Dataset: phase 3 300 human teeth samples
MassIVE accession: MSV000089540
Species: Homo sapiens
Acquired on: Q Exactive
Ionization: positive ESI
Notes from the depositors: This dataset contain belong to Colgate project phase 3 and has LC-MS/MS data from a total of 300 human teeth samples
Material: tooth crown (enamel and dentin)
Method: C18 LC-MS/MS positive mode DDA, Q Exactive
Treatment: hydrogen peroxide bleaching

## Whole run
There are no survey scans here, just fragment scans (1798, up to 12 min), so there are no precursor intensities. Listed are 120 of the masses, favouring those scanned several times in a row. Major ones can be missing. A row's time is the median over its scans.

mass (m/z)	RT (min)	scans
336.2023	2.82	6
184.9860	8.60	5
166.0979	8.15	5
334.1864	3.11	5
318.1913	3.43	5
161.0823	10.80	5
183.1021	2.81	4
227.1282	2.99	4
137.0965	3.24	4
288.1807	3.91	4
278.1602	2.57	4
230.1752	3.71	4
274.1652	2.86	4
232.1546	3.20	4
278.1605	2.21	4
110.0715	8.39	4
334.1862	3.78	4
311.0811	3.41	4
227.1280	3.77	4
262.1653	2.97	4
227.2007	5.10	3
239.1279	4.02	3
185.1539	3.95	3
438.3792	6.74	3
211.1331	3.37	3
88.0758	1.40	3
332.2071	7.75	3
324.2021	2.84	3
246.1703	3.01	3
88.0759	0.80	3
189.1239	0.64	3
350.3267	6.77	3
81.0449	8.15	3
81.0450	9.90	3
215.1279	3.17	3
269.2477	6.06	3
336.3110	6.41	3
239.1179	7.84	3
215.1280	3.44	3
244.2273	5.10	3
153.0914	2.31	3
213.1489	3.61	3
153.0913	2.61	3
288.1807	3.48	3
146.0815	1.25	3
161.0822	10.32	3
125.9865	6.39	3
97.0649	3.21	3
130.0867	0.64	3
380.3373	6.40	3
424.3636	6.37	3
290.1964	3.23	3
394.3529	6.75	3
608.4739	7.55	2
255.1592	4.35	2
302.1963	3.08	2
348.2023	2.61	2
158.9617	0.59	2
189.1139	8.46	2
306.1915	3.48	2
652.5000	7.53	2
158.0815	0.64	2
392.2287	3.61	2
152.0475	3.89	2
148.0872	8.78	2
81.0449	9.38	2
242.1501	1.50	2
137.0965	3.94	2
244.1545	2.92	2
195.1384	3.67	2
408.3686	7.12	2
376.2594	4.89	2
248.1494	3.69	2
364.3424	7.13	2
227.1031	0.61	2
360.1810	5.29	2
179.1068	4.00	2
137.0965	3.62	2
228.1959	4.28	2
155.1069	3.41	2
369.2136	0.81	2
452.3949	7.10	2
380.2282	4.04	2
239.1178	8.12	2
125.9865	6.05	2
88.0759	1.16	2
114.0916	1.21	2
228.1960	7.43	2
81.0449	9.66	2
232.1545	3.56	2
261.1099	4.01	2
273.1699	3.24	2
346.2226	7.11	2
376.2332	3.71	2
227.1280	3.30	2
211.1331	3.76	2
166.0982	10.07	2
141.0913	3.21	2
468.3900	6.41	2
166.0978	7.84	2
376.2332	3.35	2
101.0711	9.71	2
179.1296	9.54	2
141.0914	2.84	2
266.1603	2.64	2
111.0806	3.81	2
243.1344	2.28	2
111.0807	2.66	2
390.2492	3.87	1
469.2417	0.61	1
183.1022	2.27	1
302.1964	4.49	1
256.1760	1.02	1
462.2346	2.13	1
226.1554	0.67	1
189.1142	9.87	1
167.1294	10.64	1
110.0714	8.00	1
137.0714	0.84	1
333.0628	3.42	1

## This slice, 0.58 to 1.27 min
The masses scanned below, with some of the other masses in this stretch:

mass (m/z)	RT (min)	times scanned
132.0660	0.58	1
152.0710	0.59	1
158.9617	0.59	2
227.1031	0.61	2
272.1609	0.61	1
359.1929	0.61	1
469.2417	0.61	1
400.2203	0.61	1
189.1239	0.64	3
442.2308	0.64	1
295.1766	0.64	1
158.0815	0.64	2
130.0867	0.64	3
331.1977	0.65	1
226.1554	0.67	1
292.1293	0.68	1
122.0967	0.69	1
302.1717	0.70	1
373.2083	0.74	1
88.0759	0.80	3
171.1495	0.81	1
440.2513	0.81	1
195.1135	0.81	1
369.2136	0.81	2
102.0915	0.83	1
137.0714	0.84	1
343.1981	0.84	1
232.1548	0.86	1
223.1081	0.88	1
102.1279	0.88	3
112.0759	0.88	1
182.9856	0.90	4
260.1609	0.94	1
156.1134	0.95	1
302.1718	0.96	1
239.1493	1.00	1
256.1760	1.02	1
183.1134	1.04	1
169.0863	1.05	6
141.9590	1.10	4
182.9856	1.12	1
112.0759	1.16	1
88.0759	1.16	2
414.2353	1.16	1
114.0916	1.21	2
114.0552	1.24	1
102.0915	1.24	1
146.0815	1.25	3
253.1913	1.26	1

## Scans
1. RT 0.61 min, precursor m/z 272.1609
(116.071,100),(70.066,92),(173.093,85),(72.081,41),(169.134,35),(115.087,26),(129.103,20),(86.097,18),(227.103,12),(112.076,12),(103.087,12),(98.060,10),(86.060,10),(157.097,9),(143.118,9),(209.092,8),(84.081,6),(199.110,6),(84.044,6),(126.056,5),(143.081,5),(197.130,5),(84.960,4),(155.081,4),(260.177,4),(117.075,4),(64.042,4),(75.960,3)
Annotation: Ion C12H22N3O4+, likely [M+H]+ of C12H21N3O4; structure open.
Annotated peaks: 227.103: C10H15N2O4+; 209.092: C10H13N2O3+; 173.093: C7H13N2O3+; 169.134: C9H17N2O+; 157.097: C7H13N2O2+; 143.118: C7H15N2O+; 143.081: C6H11N2O2+; 129.103: C6H13N2O+; 126.056: C6H8NO2+; 116.071: C5H10NO2+; 115.087: C5H11N2O+; 112.076: C6H10NO+; 103.087: C4H11N2O+; 98.060: C5H8NO+; 86.097: C5H12N+; 86.060: C4H8NO+; 84.081: C5H10N+; 84.044: C4H6NO+; 72.081: C4H10N+; 70.066: C4H8N+

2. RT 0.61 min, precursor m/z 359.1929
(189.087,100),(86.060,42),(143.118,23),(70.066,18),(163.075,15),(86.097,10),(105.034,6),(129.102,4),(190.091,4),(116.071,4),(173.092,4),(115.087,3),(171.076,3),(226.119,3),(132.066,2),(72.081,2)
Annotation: Ion C15H27N4O6+, likely [M+H]+ of C15H26N4O6; structure open. Likely class: Carboxylic acids and derivatives.
Possible structures for C15H26N4O6 [M+H]+ (probability): CC(C)CC(NC(=O)CN)C(=O)N1CC(O)CC1C(=O)NCC(=O)O (in silico), p=0.10; CCC(C)C(NC(=O)CN)C(=O)N1CC(O)CC1C(=O)NCC(=O)O (in silico), p=0.04; something else, p=0.86
Annotated peaks: 189.087: C7H13N2O4+; 163.075: C10H11O2+; 143.118: C7H15N2O+; 129.102: C6H13N2O+; 105.034: C7H5O+; 86.097: C5H12N+; 86.060: C4H8NO+; 70.066: C4H8N+

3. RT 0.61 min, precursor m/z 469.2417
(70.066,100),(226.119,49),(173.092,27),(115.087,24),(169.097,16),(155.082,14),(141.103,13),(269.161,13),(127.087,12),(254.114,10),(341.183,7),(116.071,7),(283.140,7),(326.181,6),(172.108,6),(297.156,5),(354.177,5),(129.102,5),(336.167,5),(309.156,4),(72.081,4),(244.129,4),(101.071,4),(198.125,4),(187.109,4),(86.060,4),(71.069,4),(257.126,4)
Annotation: Ion C20H33N6O7+, likely [M+H]+ of C20H32N6O7; structure open. Likely class: Polypeptides.
Annotated peaks: 354.177: C15H24N5O5+; 341.183: C15H25N4O5+; 336.167: C15H22N5O4+; 309.156: C14H21N4O4+; 297.156: C13H21N4O4+; 283.140: C12H19N4O4+; 254.114: C11H16N3O4+; 226.119: C10H16N3O3+; 173.092: C7H13N2O3+; 172.108: C7H14N3O2+; 169.097: C8H13N2O2+; 155.082: C7H11N2O2+; 141.103: C7H13N2O+; 129.102: C6H13N2O+; 127.087: C6H11N2O+; 116.071: C5H10NO2+; 115.087: C5H11N2O+; 70.066: C4H8N+

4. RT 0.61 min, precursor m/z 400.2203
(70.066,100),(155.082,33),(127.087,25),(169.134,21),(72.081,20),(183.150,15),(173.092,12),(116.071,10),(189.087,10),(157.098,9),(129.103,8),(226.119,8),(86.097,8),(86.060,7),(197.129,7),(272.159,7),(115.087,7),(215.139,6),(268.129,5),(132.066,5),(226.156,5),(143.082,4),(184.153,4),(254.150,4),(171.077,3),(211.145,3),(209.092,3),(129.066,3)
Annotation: Tentative composition C17H30N5O6+.
Annotated peaks: 268.129: C12H18N3O4+; 226.156: C11H20N3O2+; 226.119: C10H16N3O3+; 215.139: C10H19N2O3+; 197.129: C10H17N2O2+; 189.087: C7H13N2O4+; 183.150: C10H19N2O+; 173.092: C7H13N2O3+; 169.134: C9H17N2O+; 157.098: C7H13N2O2+; 155.082: C7H11N2O2+; 143.082: C6H11N2O2+; 132.066: C5H10NO3+; 129.103: C6H13N2O+; 127.087: C6H11N2O+; 116.071: C5H10NO2+; 115.087: C5H11N2O+; 86.097: C5H12N+; 86.060: C4H8NO+; 72.081: C4H10N+; 70.066: C4H8N+

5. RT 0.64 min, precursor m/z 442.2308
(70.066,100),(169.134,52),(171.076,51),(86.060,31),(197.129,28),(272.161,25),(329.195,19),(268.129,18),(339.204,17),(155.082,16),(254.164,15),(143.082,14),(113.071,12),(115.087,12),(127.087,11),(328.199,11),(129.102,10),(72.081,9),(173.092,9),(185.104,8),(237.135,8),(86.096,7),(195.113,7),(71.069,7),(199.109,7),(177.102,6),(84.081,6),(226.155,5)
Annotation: Ion C19H32N5O7+, likely [M+H]+ of C19H31N5O7; structure open. Likely class: Polypeptides.
Annotated peaks: 339.204: C16H27N4O4+; 329.195: C15H27N3O5+•; 328.199: C14H26N5O4+; 272.161: C12H22N3O4+; 268.129: C12H18N3O4+; 254.164: C13H22N2O3+•; 226.155: C11H20N3O2+; 197.129: C10H17N2O2+; 195.113: C10H15N2O2+; 185.104: C7H13N4O2+; 177.102: C10H13N2O+; 173.092: C7H13N2O3+; 171.076: C7H11N2O3+; 169.134: C9H17N2O+; 155.082: C7H11N2O2+; 143.082: C6H11N2O2+; 129.102: C6H13N2O+; 127.087: C6H11N2O+; 115.087: C5H11N2O+; 113.071: C5H9N2O+; 86.096: C5H12N+; 86.060: C4H8NO+; 84.081: C5H10N+; 72.081: C4H10N+; 70.066: C4H8N+

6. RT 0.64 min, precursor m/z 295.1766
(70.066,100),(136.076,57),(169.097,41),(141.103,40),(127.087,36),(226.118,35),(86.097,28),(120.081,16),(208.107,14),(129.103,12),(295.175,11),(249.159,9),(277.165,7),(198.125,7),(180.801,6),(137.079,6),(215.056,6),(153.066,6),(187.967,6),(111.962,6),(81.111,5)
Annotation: Ion formula C14H23N4O3+; adduct and structure open. This ion alone may not settle the call.
Annotated peaks: 295.175: C14H23N4O3+ (precursor); 226.118: C10H16N3O3+; 198.125: C9H16N3O2+; 169.097: C8H13N2O2+; 153.066: C7H9N2O2+; 141.103: C7H13N2O+; 136.076: C8H10NO+; 129.103: C6H13N2O+; 127.087: C6H11N2O+; 120.081: C8H10N+; 86.097: C5H12N+; 70.066: C4H8N+

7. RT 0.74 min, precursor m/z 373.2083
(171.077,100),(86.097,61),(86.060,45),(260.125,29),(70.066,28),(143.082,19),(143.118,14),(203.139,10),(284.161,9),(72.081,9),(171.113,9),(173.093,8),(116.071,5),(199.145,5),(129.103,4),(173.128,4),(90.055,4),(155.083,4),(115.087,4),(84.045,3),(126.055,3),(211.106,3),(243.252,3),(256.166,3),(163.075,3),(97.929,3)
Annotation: Ion C16H29N4O6+, likely [M+H]+ of C16H28N4O6; structure open.
Annotated peaks: 284.161: C13H22N3O4+; 260.125: C10H18N3O5+; 203.139: C9H19N2O3+; 199.145: C10H19N2O2+; 173.128: C8H17N2O2+; 173.093: C7H13N2O3+; 171.113: C8H15N2O2+; 171.077: C7H11N2O3+; 143.118: C7H15N2O+; 143.082: C6H11N2O2+; 129.103: C6H13N2O+; 116.071: C5H10NO2+; 86.097: C5H12N+; 86.060: C4H8NO+; 72.081: C4H10N+; 70.066: C4H8N+

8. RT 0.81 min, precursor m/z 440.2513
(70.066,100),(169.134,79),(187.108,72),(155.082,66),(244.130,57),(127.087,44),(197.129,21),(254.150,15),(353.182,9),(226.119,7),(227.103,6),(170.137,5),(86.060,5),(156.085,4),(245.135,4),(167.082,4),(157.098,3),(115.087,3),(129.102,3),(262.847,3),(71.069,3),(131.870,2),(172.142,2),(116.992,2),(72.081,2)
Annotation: Ion C20H34N5O6+, likely [M+H]+ of C20H33N5O6; structure open. Likely class: Polypeptides.
Possible structures for C20H33N5O6 [M+H]+ (probability): CC(NC(=O)C1CCCN1C(=O)CNC(=O)C(NC(=O)C1CCCN1)C(C)C)C(=O)O (in silico), p=0.14; something else, p=0.86
Annotated peaks: 353.182: C16H25N4O5+; 254.150: C12H20N3O3+; 244.130: C10H18N3O4+; 227.103: C10H15N2O4+; 226.119: C10H16N3O3+; 197.129: C10H17N2O2+; 187.108: C8H15N2O3+; 169.134: C9H17N2O+; 155.082: C7H11N2O2+; 127.087: C6H11N2O+; 86.060: C4H8NO+; 70.066: C4H8N+

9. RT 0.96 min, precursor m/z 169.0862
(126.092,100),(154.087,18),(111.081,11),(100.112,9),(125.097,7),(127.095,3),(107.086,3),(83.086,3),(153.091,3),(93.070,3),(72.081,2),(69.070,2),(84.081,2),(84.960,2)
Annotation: Ion formula C9H13O3+; adduct and structure open. A better scan would help confirm this. Some main peaks are unassigned, so the spectrum may be mixed.

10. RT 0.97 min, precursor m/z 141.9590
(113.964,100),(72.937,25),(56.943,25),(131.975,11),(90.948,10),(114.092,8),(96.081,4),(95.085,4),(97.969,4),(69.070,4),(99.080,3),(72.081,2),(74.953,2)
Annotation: Likely inorganic or metal-containing ion.

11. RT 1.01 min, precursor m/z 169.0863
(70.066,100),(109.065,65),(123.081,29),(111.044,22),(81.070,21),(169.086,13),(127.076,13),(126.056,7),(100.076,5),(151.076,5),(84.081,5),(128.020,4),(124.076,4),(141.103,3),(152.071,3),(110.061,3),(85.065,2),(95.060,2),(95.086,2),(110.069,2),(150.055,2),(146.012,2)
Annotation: Mass differences fit C2H2O to 127.076, CH2O2 to 123.081, C2H4O2 to 109.065. Low-mass fragments fit 151.076 C9H11O2+, 127.076 C7H11O2+, 126.056 C6H8NO2+, 123.081 C8H11O+, 111.044 C6H7O2+, 109.065 C7H9O+, 100.076 C5H10NO+, 81.070 C6H9+.

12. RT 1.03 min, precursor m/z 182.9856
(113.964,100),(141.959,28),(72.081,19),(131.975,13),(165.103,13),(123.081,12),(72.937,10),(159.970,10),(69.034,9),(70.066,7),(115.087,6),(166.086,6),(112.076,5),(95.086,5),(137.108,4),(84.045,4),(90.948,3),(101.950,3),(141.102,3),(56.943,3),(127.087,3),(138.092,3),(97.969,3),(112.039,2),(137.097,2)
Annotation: Probably not a sample metabolite as such: iron adduct ion, FeC5H7N2O2+.

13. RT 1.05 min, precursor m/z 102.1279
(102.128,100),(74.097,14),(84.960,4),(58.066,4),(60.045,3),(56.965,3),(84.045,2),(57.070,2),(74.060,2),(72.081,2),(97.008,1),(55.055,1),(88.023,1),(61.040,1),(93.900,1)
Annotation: Likely Triethylamine, CCN(CC)CC (C6H15N, [M+H]+). Likely class: Organonitrogen compounds.
Possible structures for C6H15N [M+H]+ (probability): Triethylamine, CCN(CC)CC, p=0.72; something else, p=0.28
Annotated peaks: 102.128: C6H16N+ (precursor); 74.097: C4H12N+; 72.081: C4H10N+; 58.066: C3H8N+; 57.070: C4H9+; 55.055: C4H7+

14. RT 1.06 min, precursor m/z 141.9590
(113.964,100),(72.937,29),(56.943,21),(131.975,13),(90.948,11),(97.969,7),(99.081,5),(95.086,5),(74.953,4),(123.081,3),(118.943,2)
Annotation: Likely inorganic or metal-containing ion.

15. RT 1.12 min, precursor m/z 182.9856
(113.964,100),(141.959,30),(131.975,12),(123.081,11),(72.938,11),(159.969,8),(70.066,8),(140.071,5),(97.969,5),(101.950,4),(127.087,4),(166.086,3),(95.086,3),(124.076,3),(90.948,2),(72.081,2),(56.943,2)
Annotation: Probably not a sample metabolite as such: iron adduct ion, FeC5H7N2O2+.

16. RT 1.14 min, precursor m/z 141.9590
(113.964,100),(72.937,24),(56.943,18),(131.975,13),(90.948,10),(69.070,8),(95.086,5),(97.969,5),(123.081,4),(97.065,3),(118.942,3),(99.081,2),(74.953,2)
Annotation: Probably not a sample metabolite as such: iron adduct ion, FeC3H4NO2+.

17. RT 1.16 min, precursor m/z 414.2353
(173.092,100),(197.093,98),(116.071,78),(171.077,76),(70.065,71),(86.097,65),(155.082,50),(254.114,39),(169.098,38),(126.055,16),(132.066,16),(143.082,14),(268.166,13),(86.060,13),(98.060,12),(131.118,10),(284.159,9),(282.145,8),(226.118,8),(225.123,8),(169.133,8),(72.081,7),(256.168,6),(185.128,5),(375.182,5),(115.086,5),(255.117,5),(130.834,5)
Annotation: Ion formula C18H32N5O6+; adduct and structure open.
Annotated peaks: 282.145: C13H20N3O4+; 268.166: C13H22N3O3+; 254.114: C11H16N3O4+; 226.118: C10H16N3O3+; 197.093: C9H13N2O3+; 173.092: C7H13N2O3+; 171.077: C7H11N2O3+; 169.133: C9H17N2O+; 169.098: C8H13N2O2+; 155.082: C7H11N2O2+; 143.082: C6H11N2O2+; 132.066: C5H10NO3+; 131.118: C6H15N2O+; 126.055: C6H8NO2+; 116.071: C5H10NO2+; 115.086: C5H11N2O+; 98.060: C5H8NO+; 86.097: C5H12N+; 86.060: C4H8NO+; 72.081: C4H10N+; 70.065: C4H8N+

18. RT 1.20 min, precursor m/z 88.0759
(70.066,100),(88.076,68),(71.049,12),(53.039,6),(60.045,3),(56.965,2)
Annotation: Ion C4H10NO+, likely [M+H]+ of C4H9NO; structure open. A better scan would help confirm this.
Possible structures for C4H9NO [M+H]+ (probability): 3-iminobutan-2-ol, CC(=N)C(C)O, p=0.12; 4-iminobutan-2-ol, CC(O)CC=N, p=0.07; 4-iminobutan-1-ol, N=CCCCO, p=0.05; something else, p=0.76
Annotated peaks: 88.076: C4H10NO+ (precursor); 71.049: C4H7O+; 70.066: C4H8N+; 53.039: C4H5+

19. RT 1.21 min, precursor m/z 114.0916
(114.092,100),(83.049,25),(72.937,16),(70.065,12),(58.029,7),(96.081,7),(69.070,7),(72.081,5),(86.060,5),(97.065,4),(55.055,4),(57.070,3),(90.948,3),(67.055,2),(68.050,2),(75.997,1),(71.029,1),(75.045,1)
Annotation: Tentatively Caprolactam, OC1=NCCCCC1 (C6H11NO, [M+H]+).
Possible structures for C6H11NO [M+H]+ (probability): Caprolactam, OC1=NCCCCC1, p=0.56; something else, p=0.44
Annotated peaks: 114.092: C6H12NO+ (precursor); 97.065: C6H9O+; 96.081: C6H10N+; 86.060: C4H8NO+; 83.049: C5H7O+; 72.081: C4H10N+; 70.065: C4H8N+; 69.070: C5H9+; 68.050: C4H6N+; 67.055: C5H7+; 58.029: C2H4NO+; 57.070: C4H9+; 55.055: C4H7+

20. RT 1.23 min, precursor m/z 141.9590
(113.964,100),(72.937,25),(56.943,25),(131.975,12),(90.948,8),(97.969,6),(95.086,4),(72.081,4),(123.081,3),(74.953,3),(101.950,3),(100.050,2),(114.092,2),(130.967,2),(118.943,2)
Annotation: Likely inorganic or metal-containing ion.

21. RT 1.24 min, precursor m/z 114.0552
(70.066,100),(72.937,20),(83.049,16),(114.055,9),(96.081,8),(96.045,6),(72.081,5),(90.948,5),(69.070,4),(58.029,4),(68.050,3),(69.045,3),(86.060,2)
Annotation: Ion C5H8NO2+, likely [M+H]+ of C5H7NO2; structure open.
Annotated peaks: 114.055: C5H8NO2+ (precursor); 96.045: C5H6NO+; 70.066: C4H8N+

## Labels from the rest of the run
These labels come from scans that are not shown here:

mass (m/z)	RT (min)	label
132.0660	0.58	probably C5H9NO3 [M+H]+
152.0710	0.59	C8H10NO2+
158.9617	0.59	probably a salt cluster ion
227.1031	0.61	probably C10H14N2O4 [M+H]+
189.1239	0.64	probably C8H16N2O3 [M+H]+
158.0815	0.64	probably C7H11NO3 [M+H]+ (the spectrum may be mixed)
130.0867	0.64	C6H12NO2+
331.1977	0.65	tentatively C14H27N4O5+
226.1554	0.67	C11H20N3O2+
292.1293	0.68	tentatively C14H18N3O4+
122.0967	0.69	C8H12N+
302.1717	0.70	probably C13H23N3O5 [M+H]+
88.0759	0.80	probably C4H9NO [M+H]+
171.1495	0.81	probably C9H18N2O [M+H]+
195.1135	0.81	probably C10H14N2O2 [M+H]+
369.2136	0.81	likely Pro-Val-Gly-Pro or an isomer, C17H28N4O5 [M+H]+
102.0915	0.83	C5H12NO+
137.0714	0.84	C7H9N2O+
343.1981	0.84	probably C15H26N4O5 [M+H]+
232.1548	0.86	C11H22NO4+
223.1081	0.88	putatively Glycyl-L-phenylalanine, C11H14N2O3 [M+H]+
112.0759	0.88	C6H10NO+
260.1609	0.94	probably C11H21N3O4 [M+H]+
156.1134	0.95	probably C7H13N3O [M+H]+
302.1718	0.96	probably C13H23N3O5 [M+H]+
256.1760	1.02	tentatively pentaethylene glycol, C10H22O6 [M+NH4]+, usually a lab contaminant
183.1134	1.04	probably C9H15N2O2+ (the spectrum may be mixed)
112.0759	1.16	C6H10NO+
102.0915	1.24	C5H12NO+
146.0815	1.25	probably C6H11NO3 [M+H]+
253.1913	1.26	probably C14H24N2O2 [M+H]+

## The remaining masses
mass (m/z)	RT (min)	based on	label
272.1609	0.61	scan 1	probably C12H21N3O4 [M+H]+
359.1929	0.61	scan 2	probably C15H26N4O6 [M+H]+
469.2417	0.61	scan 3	probably C20H32N6O7 [M+H]+
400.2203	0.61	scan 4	tentatively C17H30N5O6+
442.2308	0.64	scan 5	probably C19H31N5O7 [M+H]+
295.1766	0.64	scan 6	probably C14H23N4O3+
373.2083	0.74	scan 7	probably C16H28N4O6 [M+H]+
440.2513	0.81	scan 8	probably C20H33N5O6 [M+H]+
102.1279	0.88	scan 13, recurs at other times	likely Triethylamine, C6H15N [M+H]+, usually a lab contaminant (perhaps background, or a peak's tail)
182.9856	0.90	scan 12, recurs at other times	probably an iron adduct ion (perhaps background, or a peak's tail)
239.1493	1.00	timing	probably [M+H]+ of the molecule that gives 256.1760 (tentatively pentaethylene glycol), usually a lab contaminant
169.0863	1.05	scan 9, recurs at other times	probably C9H13O3+ (the spectrum may be mixed) (perhaps background, or a peak's tail)
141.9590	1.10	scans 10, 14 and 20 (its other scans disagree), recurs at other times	probably an inorganic or metal-containing ion (perhaps background, or a peak's tail)
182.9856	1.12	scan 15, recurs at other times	probably an iron adduct ion (perhaps background, or a peak's tail)
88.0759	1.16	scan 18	probably C4H9NO [M+H]+
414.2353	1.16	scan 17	C18H32N5O6+
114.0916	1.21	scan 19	tentatively Caprolactam, C6H11NO [M+H]+, usually a lab contaminant
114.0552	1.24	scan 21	probably C5H7NO2 [M+H]+

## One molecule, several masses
- At 1.02 min, 2 masses probably come from one molecule, tentatively pentaethylene glycol (C10H22O6), usually a lab contaminant: 256.1760 [M+NH4]+ and 239.1493 [M+H]+.